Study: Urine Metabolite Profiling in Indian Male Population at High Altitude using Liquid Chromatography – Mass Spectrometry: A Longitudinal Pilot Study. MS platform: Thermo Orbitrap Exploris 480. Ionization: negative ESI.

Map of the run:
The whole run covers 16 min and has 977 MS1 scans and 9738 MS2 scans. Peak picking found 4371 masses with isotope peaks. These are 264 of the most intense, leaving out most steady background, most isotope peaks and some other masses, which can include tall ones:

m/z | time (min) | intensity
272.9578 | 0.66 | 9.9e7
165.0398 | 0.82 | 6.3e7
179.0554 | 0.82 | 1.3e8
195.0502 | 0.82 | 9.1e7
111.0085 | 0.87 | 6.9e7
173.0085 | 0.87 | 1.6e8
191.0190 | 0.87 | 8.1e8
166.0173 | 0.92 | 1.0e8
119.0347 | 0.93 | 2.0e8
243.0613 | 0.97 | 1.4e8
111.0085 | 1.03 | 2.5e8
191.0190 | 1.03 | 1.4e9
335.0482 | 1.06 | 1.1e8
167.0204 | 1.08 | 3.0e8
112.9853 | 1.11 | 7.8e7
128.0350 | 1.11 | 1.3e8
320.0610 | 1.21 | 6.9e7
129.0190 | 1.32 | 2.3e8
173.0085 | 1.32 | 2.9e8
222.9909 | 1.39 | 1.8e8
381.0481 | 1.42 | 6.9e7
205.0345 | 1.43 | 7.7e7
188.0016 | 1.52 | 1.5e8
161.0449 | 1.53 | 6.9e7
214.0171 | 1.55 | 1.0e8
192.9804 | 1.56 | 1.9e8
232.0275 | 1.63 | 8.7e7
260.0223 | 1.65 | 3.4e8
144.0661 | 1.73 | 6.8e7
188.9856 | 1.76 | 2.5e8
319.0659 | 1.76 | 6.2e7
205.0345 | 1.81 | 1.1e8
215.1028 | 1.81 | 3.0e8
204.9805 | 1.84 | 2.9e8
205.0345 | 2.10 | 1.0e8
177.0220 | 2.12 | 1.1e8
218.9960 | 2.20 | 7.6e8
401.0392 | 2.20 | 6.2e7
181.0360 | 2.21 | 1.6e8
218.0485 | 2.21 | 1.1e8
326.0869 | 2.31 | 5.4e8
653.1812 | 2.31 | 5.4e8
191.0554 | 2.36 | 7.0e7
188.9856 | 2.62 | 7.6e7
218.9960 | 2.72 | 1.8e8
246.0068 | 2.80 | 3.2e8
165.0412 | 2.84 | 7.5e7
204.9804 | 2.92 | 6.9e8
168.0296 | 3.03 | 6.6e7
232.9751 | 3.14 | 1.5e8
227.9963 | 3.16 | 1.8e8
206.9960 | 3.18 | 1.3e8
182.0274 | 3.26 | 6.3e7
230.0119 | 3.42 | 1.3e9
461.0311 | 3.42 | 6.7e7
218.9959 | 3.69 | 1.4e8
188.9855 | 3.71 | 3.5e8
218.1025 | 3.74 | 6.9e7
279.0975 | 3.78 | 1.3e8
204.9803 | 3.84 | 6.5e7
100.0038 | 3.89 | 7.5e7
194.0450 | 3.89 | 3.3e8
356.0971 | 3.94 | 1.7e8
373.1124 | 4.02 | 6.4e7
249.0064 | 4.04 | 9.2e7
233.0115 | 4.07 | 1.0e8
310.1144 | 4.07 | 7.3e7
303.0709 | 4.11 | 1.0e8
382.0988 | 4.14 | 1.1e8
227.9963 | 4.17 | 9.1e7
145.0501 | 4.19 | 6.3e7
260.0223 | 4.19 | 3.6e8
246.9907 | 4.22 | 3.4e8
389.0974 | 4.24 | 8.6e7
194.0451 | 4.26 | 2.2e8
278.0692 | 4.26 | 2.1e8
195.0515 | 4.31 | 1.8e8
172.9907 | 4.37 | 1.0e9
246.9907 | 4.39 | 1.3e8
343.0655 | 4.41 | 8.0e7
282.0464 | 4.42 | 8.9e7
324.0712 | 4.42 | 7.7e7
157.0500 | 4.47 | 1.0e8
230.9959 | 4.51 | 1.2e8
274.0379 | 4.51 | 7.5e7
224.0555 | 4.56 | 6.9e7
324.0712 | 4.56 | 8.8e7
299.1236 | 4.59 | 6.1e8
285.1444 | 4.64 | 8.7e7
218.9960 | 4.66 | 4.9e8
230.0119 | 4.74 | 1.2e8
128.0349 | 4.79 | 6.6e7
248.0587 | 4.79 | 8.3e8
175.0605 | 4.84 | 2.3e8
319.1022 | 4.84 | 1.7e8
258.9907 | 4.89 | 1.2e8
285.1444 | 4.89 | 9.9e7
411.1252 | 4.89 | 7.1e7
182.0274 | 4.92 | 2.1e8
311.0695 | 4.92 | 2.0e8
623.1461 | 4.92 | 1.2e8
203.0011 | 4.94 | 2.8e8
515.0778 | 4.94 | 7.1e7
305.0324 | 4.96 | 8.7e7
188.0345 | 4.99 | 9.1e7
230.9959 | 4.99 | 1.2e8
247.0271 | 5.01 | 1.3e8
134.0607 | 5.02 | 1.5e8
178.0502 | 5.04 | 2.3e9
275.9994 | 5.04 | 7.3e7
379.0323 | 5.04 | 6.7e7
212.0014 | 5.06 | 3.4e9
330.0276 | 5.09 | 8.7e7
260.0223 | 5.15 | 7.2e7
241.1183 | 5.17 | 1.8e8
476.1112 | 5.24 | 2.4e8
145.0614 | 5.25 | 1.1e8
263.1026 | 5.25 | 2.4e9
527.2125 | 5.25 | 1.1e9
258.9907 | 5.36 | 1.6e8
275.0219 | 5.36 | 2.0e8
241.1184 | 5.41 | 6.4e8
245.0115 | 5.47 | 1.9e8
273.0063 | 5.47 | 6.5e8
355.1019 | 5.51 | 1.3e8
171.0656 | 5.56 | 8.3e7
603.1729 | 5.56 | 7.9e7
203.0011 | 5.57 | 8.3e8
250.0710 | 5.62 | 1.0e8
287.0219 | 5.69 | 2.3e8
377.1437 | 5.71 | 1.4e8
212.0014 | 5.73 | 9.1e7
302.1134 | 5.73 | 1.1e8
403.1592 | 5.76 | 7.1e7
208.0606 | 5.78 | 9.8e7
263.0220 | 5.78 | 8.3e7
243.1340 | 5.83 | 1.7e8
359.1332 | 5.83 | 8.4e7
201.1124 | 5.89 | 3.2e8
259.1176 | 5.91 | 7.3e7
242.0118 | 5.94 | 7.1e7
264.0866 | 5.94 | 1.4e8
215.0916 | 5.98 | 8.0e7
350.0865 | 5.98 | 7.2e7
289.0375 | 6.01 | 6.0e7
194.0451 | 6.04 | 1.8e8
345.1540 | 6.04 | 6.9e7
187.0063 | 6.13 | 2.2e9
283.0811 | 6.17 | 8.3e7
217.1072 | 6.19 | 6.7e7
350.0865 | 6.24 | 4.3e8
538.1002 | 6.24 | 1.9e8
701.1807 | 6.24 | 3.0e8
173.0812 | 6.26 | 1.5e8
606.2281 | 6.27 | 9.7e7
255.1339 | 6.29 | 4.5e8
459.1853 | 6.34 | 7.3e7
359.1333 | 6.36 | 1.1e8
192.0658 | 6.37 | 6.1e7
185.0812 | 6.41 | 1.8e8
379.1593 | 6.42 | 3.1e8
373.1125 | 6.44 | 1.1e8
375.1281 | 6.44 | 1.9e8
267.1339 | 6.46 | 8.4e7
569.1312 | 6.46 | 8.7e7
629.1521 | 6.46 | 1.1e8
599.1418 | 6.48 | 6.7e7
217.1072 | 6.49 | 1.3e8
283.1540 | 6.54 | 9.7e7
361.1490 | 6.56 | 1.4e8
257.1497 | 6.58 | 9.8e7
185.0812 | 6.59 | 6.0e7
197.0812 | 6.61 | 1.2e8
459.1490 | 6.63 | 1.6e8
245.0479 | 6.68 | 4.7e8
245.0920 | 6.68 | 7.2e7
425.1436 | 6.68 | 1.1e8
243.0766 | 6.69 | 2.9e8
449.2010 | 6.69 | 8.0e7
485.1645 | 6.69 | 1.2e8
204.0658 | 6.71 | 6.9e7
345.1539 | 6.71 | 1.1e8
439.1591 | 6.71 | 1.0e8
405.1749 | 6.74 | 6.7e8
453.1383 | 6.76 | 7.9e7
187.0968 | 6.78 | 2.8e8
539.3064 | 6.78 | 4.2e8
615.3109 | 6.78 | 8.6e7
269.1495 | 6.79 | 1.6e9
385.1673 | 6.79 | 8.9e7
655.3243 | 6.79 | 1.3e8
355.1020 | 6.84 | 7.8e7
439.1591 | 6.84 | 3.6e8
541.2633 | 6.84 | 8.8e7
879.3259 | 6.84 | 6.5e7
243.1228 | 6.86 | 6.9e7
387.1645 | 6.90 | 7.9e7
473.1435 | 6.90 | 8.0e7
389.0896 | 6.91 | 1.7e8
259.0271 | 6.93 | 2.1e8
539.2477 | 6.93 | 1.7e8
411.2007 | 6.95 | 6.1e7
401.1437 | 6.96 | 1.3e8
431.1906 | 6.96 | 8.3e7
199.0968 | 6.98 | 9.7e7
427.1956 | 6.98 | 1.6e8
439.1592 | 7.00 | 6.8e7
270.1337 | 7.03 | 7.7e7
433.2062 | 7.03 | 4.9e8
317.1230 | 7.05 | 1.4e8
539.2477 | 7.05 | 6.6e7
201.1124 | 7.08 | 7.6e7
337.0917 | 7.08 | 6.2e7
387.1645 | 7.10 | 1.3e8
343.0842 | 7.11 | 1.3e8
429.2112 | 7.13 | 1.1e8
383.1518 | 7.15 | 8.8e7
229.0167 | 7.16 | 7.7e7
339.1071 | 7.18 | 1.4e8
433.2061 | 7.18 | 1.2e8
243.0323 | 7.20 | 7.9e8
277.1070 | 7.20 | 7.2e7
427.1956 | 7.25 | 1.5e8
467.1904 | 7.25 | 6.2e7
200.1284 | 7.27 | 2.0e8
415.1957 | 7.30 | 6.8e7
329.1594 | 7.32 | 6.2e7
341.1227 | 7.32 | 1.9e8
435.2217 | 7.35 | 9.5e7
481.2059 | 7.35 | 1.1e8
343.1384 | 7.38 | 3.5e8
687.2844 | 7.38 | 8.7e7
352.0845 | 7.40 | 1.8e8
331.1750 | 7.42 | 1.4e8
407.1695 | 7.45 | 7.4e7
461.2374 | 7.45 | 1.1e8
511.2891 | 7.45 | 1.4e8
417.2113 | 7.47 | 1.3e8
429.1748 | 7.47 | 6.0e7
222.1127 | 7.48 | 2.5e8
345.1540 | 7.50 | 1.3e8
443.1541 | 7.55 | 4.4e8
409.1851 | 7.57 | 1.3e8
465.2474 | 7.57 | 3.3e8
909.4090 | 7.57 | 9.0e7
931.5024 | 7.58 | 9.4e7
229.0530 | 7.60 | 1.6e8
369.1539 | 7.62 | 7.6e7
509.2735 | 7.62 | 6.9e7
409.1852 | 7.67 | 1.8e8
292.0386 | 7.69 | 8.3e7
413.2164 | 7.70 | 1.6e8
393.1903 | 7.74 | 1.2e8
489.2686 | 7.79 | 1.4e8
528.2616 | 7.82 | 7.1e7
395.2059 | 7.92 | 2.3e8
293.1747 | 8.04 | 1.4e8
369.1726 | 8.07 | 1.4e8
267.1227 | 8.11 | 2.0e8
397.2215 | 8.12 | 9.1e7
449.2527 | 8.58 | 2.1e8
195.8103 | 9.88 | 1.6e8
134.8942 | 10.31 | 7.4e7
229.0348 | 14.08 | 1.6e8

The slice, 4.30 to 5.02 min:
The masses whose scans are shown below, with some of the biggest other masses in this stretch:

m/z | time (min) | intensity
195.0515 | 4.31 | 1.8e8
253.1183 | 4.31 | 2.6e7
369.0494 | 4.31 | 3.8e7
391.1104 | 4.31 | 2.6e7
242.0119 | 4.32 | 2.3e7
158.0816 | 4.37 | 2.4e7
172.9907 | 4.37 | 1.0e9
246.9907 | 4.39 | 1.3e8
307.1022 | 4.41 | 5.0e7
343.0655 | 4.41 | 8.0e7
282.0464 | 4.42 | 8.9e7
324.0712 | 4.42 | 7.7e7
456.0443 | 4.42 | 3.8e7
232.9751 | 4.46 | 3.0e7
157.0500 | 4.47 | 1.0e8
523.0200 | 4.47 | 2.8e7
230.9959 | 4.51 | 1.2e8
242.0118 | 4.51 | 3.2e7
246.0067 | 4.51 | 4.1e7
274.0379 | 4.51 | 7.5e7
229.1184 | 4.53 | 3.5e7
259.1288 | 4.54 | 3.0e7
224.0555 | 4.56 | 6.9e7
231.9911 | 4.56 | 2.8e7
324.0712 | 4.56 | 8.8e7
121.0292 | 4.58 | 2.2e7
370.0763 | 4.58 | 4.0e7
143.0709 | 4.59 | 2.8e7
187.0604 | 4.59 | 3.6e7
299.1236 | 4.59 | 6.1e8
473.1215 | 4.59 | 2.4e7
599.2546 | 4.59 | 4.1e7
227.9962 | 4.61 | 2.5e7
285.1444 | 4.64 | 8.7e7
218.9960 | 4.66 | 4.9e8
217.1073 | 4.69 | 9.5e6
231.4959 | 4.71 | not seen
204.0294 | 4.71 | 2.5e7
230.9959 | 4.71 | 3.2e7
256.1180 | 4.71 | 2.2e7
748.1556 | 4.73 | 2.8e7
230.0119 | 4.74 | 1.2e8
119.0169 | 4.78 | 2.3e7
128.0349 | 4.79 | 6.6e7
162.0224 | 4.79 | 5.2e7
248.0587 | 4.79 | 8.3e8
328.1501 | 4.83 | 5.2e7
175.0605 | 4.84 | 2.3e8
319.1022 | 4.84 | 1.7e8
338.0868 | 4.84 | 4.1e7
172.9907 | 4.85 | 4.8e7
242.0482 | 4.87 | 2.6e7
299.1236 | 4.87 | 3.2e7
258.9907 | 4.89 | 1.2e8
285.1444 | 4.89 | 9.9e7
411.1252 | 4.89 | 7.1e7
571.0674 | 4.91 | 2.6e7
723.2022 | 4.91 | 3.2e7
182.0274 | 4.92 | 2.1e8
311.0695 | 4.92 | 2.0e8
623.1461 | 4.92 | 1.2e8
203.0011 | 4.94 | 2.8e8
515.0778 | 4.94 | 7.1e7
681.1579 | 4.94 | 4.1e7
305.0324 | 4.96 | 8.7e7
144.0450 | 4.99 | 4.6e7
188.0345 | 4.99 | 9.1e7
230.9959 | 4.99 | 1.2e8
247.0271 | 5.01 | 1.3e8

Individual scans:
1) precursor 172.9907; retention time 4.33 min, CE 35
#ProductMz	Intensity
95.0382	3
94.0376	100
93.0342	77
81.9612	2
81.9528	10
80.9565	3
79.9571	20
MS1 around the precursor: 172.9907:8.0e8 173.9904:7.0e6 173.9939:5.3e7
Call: Ion formula C6H5O4S-; adduct and structure open. Much of the strong signal is not assigned to this ion.

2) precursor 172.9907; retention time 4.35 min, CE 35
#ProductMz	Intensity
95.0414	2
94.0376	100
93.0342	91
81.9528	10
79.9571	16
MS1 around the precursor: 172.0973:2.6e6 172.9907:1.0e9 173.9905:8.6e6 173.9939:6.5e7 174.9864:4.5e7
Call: Ion formula C6H5O4S-; adduct and structure open. Much of the strong signal is not assigned to this ion.

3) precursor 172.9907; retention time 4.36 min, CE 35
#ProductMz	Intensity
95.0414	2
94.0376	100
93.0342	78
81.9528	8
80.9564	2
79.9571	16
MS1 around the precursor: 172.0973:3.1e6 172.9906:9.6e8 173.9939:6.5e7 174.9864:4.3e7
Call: Ion formula C6H5O4S-; adduct and structure open. Much of the strong signal is not assigned to this ion.

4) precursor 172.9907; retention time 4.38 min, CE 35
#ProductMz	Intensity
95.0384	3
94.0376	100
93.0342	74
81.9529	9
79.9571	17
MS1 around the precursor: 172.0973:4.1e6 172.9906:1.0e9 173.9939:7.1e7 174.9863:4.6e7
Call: Ion formula C6H5O4S-; adduct and structure open. Much of the strong signal is not assigned to this ion.

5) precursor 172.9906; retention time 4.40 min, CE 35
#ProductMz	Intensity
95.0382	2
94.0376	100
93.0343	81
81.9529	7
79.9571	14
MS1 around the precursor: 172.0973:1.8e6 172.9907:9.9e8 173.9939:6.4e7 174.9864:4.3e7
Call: Ion formula C6H5O4S-; adduct and structure open. Much of the strong signal is not assigned to this ion.

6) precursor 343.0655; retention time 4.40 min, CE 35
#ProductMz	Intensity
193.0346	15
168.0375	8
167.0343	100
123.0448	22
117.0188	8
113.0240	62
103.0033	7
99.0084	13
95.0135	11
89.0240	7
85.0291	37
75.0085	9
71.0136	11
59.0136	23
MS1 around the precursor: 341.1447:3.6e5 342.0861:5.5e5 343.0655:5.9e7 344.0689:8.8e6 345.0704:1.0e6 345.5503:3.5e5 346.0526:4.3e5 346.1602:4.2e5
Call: Tentatively Vanillic acid glucuronide, COc1cc(C(=O)OC2OC(C(=O)O)C(O)C(O)C2O)ccc1O or a related isomer (C14H16O10, [M-H]-).
Assigned peaks:
  m/z 193.0346 C6H9O7-
  m/z 167.0343 C8H7O4-
  m/z 123.0448 C7H7O2-
  m/z 117.0188 C4H5O4-
  m/z 113.0240 C5H5O3-
  m/z 103.0033 C3H3O4-
  m/z 99.0084 C4H3O3-
  m/z 95.0135 C5H3O2-
  m/z 89.0240 C3H5O3-
  m/z 85.0291 C4H5O2-
  m/z 75.0085 C2H3O3-
  m/z 71.0136 C3H3O2-
  m/z 59.0136 C2H3O2-

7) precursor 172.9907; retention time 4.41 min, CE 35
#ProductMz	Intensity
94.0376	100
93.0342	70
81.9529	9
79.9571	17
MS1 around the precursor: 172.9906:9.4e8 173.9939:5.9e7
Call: Ion formula C6H5O4S-; adduct and structure open. Much of the strong signal is not assigned to this ion.

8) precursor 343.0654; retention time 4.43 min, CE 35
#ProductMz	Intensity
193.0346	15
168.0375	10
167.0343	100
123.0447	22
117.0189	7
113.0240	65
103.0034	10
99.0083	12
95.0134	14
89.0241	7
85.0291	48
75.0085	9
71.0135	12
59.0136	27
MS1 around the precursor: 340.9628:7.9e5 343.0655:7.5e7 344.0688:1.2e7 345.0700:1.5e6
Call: Tentatively Vanillic acid glucuronide, COc1cc(C(=O)OC2OC(C(=O)O)C(O)C(O)C2O)ccc1O or a related isomer (C14H16O10, [M-H]-).
Assigned peaks:
  m/z 193.0346 C6H9O7-
  m/z 167.0343 C8H7O4-
  m/z 123.0447 C7H7O2-
  m/z 117.0189 C4H5O4-
  m/z 113.0240 C5H5O3-
  m/z 103.0034 C3H3O4-
  m/z 99.0083 C4H3O3-
  m/z 95.0134 C5H3O2-
  m/z 89.0241 C3H5O3-
  m/z 85.0291 C4H5O2-
  m/z 75.0085 C2H3O3-
  m/z 71.0135 C3H3O2-
  m/z 59.0136 C2H3O2-

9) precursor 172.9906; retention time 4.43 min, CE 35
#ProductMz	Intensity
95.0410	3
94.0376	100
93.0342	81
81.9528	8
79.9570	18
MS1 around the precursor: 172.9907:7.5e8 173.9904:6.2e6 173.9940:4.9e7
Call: Ion formula C6H5O4S-; adduct and structure open. Much of the strong signal is not assigned to this ion.

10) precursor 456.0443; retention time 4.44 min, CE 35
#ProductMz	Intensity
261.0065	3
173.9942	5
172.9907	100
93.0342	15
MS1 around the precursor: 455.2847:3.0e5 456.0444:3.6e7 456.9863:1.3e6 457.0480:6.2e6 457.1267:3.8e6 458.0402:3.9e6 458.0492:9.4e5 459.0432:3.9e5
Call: Fragments with one fitting formula: 93.0342 C6H5O-. Ranked ion formulas (unconfirmed): C17H19N3O6PS2- 0.12. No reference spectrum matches.

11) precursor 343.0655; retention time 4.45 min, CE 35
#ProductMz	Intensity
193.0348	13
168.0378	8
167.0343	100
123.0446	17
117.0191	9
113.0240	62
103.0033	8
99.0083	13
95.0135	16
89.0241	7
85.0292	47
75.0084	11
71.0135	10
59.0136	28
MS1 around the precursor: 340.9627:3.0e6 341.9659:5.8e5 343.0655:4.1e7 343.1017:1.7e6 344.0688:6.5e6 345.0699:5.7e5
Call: Tentatively Vanillic acid glucuronide, COc1cc(C(=O)OC2OC(C(=O)O)C(O)C(O)C2O)ccc1O or a related isomer (C14H16O10, [M-H]-).
Assigned peaks:
  m/z 193.0348 C6H9O7-
  m/z 167.0343 C8H7O4-
  m/z 123.0446 C7H7O2-
  m/z 117.0191 C4H5O4-
  m/z 113.0240 C5H5O3-
  m/z 103.0033 C3H3O4-
  m/z 99.0083 C4H3O3-
  m/z 95.0135 C5H3O2-
  m/z 89.0241 C3H5O3-
  m/z 85.0292 C4H5O2-
  m/z 75.0084 C2H3O3-
  m/z 71.0135 C3H3O2-
  m/z 59.0136 C2H3O2-

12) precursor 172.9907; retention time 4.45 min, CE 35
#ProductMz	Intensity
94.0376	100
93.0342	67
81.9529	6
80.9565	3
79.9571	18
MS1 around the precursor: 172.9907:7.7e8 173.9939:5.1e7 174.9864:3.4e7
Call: Ion formula C6H5O4S-; adduct and structure open. Much of the strong signal is not assigned to this ion.

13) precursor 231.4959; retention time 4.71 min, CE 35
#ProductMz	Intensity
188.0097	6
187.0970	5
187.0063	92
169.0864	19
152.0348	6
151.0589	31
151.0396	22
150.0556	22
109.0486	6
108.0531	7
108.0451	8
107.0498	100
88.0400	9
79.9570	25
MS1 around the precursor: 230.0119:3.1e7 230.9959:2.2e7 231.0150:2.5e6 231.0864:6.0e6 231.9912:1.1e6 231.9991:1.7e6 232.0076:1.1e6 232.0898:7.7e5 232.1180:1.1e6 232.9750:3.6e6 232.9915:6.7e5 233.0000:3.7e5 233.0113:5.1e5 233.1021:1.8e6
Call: No confident formula. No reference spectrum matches.

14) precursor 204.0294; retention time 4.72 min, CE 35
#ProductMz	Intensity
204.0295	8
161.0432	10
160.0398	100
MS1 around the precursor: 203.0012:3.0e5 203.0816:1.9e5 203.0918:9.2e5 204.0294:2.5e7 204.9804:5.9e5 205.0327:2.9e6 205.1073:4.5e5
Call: C10H6NO4-; most likely C10H7NO4 as [M-H]-. No structure assigned.
Candidates for C10H7NO4 [M-H]-, with the chance of each:
  xanthurenic acid, O=C(O)c1cc(O)c2cccc(O)c2n1, p=0.30
  O=C(O)c1cc(=O)[nH]c2c(O)cccc12, p=0.04
  other, p=0.66
Assigned peaks:
  m/z 204.0295 precursor
  m/z 160.0398 C9H6NO2- (CO2 lost)

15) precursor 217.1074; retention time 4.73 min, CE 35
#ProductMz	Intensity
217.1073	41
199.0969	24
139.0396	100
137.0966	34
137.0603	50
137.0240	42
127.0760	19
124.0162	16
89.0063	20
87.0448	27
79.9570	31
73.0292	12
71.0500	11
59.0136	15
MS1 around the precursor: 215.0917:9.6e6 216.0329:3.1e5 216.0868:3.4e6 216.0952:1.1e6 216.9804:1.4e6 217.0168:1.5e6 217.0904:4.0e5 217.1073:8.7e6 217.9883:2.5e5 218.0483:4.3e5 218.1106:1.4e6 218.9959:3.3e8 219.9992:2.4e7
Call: Ion formula C10H17O5-; adduct and structure open.
Assigned peaks:
  m/z 217.1073 precursor
  m/z 199.0969 C10H15O4- (H2O lost)
  m/z 139.0396 C7H7O3-
  m/z 137.0966 C9H13O- (CH4O4 lost)
  m/z 137.0603 C8H9O2-
  m/z 137.0240 C7H5O3-
  m/z 127.0760 C7H11O2- (C3H6O3 lost)
  m/z 87.0448 C4H7O2-
  m/z 73.0292 C3H5O2-
  m/z 71.0500 C4H7O-
  m/z 59.0136 C2H3O2-

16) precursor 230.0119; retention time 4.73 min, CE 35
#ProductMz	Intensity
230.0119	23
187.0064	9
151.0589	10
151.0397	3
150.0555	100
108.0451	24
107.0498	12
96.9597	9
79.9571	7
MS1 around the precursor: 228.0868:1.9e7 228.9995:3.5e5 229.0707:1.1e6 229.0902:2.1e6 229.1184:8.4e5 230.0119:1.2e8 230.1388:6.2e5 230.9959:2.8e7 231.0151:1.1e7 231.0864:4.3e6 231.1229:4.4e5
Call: C8H8NO5S-; most likely C8H9NO5S as [M-H]-. No structure assigned.
Candidates for C8H9NO5S [M-H]-, with the chance of each:
  (3-acetamidophenyl) hydrogen sulfate, CC(=O)Nc1cccc(OS(=O)(=O)O)c1, p=0.10
  Captan SO3, O=C1N=C(OS(=O)(=O)O)C2CC=CCC12, p=0.06
  NC(=O)Cc1cccc(OS(=O)(=O)O)c1 (in silico), p=0.05
  other, p=0.79
Assigned peaks:
  m/z 230.0119 precursor
  m/z 187.0064 C7H7O4S- (HNCO lost)
  m/z 150.0555 C8H8NO2- (SO3 lost)
  m/z 108.0451 C6H6NO-
  m/z 107.0498 C7H7O-
  m/z 96.9597 HO4S-

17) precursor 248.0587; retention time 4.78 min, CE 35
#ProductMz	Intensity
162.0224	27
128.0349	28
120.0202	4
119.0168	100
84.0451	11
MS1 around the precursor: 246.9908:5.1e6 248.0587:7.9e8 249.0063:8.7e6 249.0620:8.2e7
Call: Ion formula C9H14NO5S-; adduct and structure open.
Assigned peaks:
  m/z 162.0224 C5H8NO3S- (C4H6O2 lost)
  m/z 128.0349 C5H6NO3-
  m/z 119.0168 C4H7O2S-
  m/z 84.0451 C4H6NO-

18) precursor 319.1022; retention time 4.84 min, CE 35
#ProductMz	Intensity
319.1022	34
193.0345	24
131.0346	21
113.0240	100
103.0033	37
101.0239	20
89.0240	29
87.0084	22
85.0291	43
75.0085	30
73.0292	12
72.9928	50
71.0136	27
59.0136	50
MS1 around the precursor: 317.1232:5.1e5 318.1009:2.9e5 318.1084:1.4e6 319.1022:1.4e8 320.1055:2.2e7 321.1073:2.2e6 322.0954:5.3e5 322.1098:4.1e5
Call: C13H19O9-; most likely C13H20O9 as [M-H]-. No structure assigned.
Assigned peaks:
  m/z 319.1022 precursor
  m/z 193.0345 C6H9O7-
  m/z 131.0346 C5H7O4-
  m/z 113.0240 C5H5O3-
  m/z 103.0033 C3H3O4-
  m/z 101.0239 C4H5O3-
  m/z 89.0240 C3H5O3-
  m/z 87.0084 C3H3O3-
  m/z 85.0291 C4H5O2-
  m/z 75.0085 C2H3O3-
  m/z 73.0292 C3H5O2-
  m/z 72.9928 C2HO3-
  m/z 71.0136 C3H3O2-
  m/z 59.0136 C2H3O2-

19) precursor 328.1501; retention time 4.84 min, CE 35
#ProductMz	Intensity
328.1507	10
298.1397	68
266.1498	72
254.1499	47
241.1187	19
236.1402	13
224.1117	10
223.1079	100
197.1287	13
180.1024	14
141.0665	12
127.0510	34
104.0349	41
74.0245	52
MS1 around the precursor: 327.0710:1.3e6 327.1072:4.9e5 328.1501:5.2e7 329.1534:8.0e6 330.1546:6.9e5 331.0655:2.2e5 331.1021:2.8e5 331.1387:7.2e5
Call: C14H22N3O6-; most likely C14H23N3O6 as [M-H]-. No structure assigned.
Assigned peaks:
  m/z 328.1507 precursor
  m/z 298.1397 C13H20N3O5- (CH2O lost)
  m/z 266.1498 C13H20N3O3- (CH2O3 lost)
  m/z 254.1499 C12H20N3O3- (C2H2O3 lost)
  m/z 241.1187 C11H17N2O4- (C3H5NO2 lost)
  m/z 236.1402 C12H18N3O2- (C2H4O4 lost)
  m/z 223.1079 C11H15N2O3-
  m/z 197.1287 C10H17N2O2-
  m/z 180.1024 C10H14NO2-
  m/z 141.0665 C6H9N2O2-
  m/z 127.0510 C5H7N2O2-
  m/z 104.0349 C3H6NO3-
  m/z 74.0245 C2H4NO2-

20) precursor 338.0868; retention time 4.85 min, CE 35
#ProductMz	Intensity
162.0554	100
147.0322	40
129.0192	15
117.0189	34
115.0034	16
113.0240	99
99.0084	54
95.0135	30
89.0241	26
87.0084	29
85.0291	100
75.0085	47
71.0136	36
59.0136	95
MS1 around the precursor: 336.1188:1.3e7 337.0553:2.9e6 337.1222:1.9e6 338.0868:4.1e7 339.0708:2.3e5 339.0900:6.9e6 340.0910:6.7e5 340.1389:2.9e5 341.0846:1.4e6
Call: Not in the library, but it fragments like Acetaminophen glucuronide (CC(O)=Nc1ccc(OC2OC(C(=O)O)C(O)C(O)C2O)cc1) offset by +12.0000 = +C. Ion C15H16NO8-, neutral C15H17NO8.
Assigned peaks:
  m/z 162.0554 C9H8NO2-
  m/z 129.0192 C5H5O4-
  m/z 117.0189 C4H5O4-
  m/z 115.0034 C4H3O4-
  m/z 113.0240 C5H5O3-
  m/z 99.0084 C4H3O3-
  m/z 95.0135 C5H3O2-
  m/z 89.0241 C3H5O3-
  m/z 87.0084 C3H3O3-
  m/z 85.0291 C4H5O2-
  m/z 75.0085 C2H3O3-
  m/z 71.0136 C3H3O2-
  m/z 59.0136 C2H3O2-

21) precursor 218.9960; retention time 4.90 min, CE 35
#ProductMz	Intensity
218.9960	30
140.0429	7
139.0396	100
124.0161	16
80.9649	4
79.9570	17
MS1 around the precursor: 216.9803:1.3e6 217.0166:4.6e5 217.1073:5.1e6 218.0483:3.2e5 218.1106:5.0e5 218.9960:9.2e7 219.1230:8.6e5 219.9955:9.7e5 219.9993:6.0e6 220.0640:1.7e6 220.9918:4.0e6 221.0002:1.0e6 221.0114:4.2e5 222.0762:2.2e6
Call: Ion formula C7H7O6S-; adduct and structure open.
Assigned peaks:
  m/z 218.9960 precursor
  m/z 139.0396 C7H7O3- (SO3 lost)
  m/z 124.0161 C6H4O3-•

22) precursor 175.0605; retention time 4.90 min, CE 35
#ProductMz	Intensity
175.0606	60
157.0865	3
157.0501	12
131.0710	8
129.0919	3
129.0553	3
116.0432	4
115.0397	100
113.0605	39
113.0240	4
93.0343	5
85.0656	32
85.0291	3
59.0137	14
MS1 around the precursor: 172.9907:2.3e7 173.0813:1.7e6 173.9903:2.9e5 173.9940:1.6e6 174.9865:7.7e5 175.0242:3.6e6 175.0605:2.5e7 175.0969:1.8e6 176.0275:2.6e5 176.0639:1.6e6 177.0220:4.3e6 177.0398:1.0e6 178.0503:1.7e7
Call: C7H12O5, seen as [M-H]-. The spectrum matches 2-Isopropylmalic acid, CC(C)C(O)(CC(=O)O)C(=O)O (MSI level 2).
Assigned peaks:
  m/z 175.0606 precursor
  m/z 157.0501 C7H9O4- (H2O lost)
  m/z 131.0710 C6H11O3- (CO2 lost)
  m/z 129.0553 C6H9O3- (CH2O2 lost)
  m/z 115.0397 C5H7O3- (*C(O)(C(=O)O)C(C)C)
  m/z 113.0605 C6H9O2- (CH2O3 lost)
  m/z 85.0656 C5H9O- (C2H2O4 lost)
  m/z 59.0137 C2H3O2- acetate or sugar cross-ring ion

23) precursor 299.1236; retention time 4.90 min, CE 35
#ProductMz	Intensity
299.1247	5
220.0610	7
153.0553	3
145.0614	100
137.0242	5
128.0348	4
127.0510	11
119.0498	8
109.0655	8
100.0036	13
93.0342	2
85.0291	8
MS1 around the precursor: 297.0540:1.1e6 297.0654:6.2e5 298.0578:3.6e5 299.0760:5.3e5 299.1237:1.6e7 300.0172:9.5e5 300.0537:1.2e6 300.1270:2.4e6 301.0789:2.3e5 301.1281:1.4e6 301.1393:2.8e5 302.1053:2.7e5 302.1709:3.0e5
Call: C13H19N2O6-; most likely C13H20N2O6 as [M-H]-. No structure assigned.
Assigned peaks:
  m/z 299.1247 precursor
  m/z 220.0610 C11H10NO4-
  m/z 145.0614 C5H9N2O3-
  m/z 137.0242 C7H5O3-
  m/z 127.0510 C5H7N2O2-
  m/z 119.0498 C8H7O-
  m/z 109.0655 C7H9O-
  m/z 100.0036 C3H2NO3-
  m/z 85.0291 C4H5O2-

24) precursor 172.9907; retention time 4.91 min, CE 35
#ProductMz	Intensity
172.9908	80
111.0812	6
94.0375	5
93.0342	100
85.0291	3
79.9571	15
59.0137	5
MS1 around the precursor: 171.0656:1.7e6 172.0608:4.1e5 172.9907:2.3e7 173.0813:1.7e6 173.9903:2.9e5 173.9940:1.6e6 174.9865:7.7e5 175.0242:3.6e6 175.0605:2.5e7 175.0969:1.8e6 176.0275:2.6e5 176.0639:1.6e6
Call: Best structure, with high confidence: Phenylsulfate, O=S(=O)(O)Oc1ccccc1 (C6H6O4S, [M-H]-). Class: Organic sulfuric acids and derivatives.
Candidates for C6H6O4S [M-H]-, with the chance of each:
  Phenylsulfate, O=S(=O)(O)Oc1ccccc1, p=0.93
  other, p=0.07
Assigned peaks:
  m/z 172.9908 precursor
  m/z 93.0342 C6H5O- (*Oc1ccccc1)
  m/z 59.0137 C2H3O2-

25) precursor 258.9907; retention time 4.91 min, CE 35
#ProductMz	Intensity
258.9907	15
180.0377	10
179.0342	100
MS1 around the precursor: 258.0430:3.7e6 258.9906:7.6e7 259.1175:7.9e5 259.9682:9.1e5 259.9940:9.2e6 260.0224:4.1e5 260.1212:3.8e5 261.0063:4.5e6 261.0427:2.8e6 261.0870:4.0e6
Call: Ion formula C9H7O7S-; adduct and structure open.
Assigned peaks:
  m/z 258.9907 precursor
  m/z 179.0342 C9H7O4- (SO3 lost)

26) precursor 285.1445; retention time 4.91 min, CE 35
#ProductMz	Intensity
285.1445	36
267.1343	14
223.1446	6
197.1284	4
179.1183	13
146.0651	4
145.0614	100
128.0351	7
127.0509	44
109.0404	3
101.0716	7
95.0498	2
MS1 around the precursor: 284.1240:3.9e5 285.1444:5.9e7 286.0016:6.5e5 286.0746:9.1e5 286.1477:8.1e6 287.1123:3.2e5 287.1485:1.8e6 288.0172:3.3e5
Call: C13H21N2O5-; most likely C13H22N2O5 as [M-H]-. No structure assigned.
Assigned peaks:
  m/z 285.1445 precursor
  m/z 267.1343 C13H19N2O4- (H2O lost)
  m/z 223.1446 C12H19N2O2- (CH2O3 lost)
  m/z 179.1183 C10H15N2O-
  m/z 145.0614 C5H9N2O3-
  m/z 128.0351 C5H6NO3-
  m/z 127.0509 C5H7N2O2-
  m/z 101.0716 C4H9N2O-

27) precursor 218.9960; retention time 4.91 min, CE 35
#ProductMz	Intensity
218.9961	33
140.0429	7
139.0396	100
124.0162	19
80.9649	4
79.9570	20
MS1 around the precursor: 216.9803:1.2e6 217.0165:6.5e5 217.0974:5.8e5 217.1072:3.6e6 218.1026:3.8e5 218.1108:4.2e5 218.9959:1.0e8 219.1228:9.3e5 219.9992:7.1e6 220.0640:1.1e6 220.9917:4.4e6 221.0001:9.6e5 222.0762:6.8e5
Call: Ion formula C7H7O6S-; adduct and structure open. Class: Organic sulfuric acids and derivatives.
Assigned peaks:
  m/z 218.9961 precursor
  m/z 139.0396 C7H7O3- (SO3 lost)
  m/z 124.0162 C6H4O3-•
  m/z 80.9649 HO3S-

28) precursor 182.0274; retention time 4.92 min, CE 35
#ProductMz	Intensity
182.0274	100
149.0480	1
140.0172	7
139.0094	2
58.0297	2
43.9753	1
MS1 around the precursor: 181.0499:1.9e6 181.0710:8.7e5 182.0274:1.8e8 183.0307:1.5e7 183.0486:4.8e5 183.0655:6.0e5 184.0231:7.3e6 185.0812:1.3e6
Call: Ion formula C8H8NO2S-; adduct and structure open.
Assigned peaks:
  m/z 182.0274 precursor
  m/z 149.0480 C8H7NO2-•
  m/z 140.0172 C6H6NOS- (C2H2O lost)
  m/z 139.0094 C6H5NOS-•
  m/z 58.0297 C2H4NO-

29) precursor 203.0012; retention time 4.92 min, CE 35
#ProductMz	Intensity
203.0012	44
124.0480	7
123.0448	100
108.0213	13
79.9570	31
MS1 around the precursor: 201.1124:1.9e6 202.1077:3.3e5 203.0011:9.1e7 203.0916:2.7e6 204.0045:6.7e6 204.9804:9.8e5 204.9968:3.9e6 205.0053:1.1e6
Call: C7H7O5S-; most likely C7H8O5S as [M-H]-. No structure assigned.
Candidates for C7H8O5S [M-H]-, with the chance of each:
  2-Methoxyphenol sulfate, COc1ccccc1OS(=O)(=O)O, p=0.26
  3-Methoxyphenol sulfate, COc1cccc(OS(=O)(=O)O)c1, p=0.07
  other, p=0.67
Assigned peaks:
  m/z 203.0012 precursor
  m/z 123.0448 C7H7O2- (SO3 lost)
  m/z 108.0213 C6H4O2-•

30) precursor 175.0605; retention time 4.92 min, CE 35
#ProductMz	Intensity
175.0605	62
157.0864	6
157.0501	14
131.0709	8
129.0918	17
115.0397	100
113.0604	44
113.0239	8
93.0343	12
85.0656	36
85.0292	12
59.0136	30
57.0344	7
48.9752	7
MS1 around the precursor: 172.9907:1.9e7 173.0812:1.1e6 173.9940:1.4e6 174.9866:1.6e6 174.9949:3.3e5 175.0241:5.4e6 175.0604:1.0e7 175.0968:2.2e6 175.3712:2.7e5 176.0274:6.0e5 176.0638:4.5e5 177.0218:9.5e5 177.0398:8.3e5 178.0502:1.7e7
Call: Level 3: C7H12O5 | [M-H]- | 2-Isopropylmalic acid or isomer | OC(=O)C(O)(CC(=O)O)C(C)C.
Assigned peaks:
  m/z 175.0605 precursor
  m/z 157.0501 C7H9O4- (H2O lost)
  m/z 131.0709 C6H11O3- (CO2 lost)
  m/z 115.0397 C5H7O3- (C2H4O2 lost)
  m/z 113.0604 C6H9O2- (CH2O3 lost)
  m/z 85.0656 C5H9O- (C2H2O4 lost)
  m/z 59.0136 C2H3O2-

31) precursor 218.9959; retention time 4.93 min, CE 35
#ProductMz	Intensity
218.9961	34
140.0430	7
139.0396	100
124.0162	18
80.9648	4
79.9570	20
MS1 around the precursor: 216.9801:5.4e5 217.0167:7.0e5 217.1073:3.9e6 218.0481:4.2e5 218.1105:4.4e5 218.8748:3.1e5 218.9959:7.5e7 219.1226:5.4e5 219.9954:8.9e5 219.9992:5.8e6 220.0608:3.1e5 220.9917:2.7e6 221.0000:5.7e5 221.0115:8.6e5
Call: Ion formula C7H7O6S-; adduct and structure open.
Assigned peaks:
  m/z 218.9961 precursor
  m/z 139.0396 C7H7O3- (SO3 lost)
  m/z 124.0162 C6H4O3-•
  m/z 80.9648 HO3S-

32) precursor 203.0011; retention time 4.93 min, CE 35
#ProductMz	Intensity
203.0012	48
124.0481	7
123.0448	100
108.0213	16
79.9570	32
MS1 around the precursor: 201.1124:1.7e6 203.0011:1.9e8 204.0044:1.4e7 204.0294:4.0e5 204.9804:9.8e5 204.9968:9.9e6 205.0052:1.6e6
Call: Ion formula C7H7O5S-; adduct and structure open. Class: Organic sulfuric acids and derivatives.
Assigned peaks:
  m/z 203.0012 precursor
  m/z 123.0448 C7H7O2- (SO3 lost)
  m/z 108.0213 C6H4O2-•

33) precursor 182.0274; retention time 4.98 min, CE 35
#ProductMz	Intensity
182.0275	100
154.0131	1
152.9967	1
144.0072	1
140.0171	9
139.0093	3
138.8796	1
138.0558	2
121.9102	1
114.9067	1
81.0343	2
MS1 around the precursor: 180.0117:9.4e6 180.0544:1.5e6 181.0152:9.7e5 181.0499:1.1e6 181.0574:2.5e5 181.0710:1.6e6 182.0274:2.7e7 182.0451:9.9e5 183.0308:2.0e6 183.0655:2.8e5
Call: C8H8NO2S-; most likely C8H9NO2S as [M-H]-. No structure assigned.
Candidates for C8H9NO2S [M-H]-, with the chance of each:
  N-(4-hydroxy-3-sulfanylphenyl)acetamide, CC(=O)Nc1ccc(O)c(S)c1, p=0.12
  other, p=0.88
Assigned peaks:
  m/z 182.0275 precursor
  m/z 140.0171 C6H6NOS- (C2H2O lost)
  m/z 139.0093 C6H5NOS-•
  m/z 138.0558 C7H8NO2- (CS lost)
  m/z 81.0343 C5H5O-

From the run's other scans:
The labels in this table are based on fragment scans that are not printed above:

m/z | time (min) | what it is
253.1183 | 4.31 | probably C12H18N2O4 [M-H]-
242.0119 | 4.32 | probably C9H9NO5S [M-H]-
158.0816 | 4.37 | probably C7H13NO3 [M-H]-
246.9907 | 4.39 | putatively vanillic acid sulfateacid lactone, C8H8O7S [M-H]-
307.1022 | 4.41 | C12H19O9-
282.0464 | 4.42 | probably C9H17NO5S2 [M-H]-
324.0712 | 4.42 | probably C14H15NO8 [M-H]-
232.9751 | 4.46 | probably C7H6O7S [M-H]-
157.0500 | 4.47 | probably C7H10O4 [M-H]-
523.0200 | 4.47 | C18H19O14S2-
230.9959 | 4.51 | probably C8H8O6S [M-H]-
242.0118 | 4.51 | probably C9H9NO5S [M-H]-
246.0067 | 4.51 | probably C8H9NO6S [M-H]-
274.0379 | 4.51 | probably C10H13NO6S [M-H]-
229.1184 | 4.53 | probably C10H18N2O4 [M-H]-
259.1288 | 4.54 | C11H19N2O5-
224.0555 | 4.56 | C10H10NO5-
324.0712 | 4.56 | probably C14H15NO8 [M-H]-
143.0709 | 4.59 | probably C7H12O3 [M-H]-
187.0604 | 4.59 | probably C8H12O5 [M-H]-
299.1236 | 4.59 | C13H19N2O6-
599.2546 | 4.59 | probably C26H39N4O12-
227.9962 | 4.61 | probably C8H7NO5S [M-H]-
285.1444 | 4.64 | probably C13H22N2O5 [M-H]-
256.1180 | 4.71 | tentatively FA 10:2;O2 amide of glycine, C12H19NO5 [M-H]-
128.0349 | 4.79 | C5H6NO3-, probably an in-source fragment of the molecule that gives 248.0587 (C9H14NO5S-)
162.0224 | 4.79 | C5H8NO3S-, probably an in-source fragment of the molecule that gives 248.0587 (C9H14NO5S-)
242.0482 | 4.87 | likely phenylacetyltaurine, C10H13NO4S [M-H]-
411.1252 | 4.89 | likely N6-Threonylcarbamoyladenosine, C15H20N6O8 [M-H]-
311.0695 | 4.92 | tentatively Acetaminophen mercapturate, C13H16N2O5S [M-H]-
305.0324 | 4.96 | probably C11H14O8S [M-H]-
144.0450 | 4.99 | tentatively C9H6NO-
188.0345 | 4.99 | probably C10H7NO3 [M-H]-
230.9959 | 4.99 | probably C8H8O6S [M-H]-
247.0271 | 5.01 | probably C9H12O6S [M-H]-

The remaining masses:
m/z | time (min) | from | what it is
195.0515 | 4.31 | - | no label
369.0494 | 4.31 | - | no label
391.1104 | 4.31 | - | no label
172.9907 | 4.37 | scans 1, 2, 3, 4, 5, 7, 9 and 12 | probably C6H5O4S- (the spectrum may be mixed)
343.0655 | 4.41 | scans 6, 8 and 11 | tentatively Vanillic acid glucuronide or an isomer, C14H16O10 [M-H]-
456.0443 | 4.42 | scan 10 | no label
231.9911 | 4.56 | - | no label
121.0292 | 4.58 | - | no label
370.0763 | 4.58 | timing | probably [M+HCOO]- of the molecule that gives 324.0712 (C14H15NO8)
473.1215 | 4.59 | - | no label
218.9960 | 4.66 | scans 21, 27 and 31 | C7H7O6S-
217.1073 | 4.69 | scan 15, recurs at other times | C10H17O5- (perhaps background, or a peak's tail)
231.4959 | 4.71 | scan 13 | no label
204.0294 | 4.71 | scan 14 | probably C10H7NO4 [M-H]-
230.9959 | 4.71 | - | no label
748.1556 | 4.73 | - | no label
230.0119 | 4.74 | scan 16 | probably C8H9NO5S [M-H]-
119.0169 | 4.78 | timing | probably an in-source fragment of the molecule that gives 248.0587 (C9H14NO5S-)
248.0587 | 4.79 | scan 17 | C9H14NO5S-
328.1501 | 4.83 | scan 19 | probably C14H23N3O6 [M-H]-
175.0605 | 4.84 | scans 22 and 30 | putatively 2-Isopropylmalic acid, C7H12O5 [M-H]-
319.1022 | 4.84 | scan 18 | probably C13H20O9 [M-H]-
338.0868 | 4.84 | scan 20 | C15H16NO8-
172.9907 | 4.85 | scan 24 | Phenylsulfate, C6H6O4S [M-H]-
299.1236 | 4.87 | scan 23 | probably C13H20N2O6 [M-H]-
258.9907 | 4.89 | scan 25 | C9H7O7S-
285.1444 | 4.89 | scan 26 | probably C13H22N2O5 [M-H]-
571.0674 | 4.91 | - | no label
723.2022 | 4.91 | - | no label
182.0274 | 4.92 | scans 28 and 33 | probably C8H9NO2S [M-H]-
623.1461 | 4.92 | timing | probably [2M-H]- of the molecule that gives 311.0695 (tentatively Acetaminophen mercapturate)
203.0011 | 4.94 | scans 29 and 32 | probably C7H8O5S [M-H]-
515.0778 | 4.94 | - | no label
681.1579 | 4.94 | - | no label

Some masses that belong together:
- At 4.56 min, 2 masses probably come from one molecule, C14H15NO8: 324.0712 [M-H]- and 370.0763 [M+HCOO]-.
- At 4.92 min, 2 masses probably come from one molecule, tentatively Acetaminophen mercapturate (C13H16N2O5S): 311.0695 [M-H]- and 623.1461 [2M-H]-.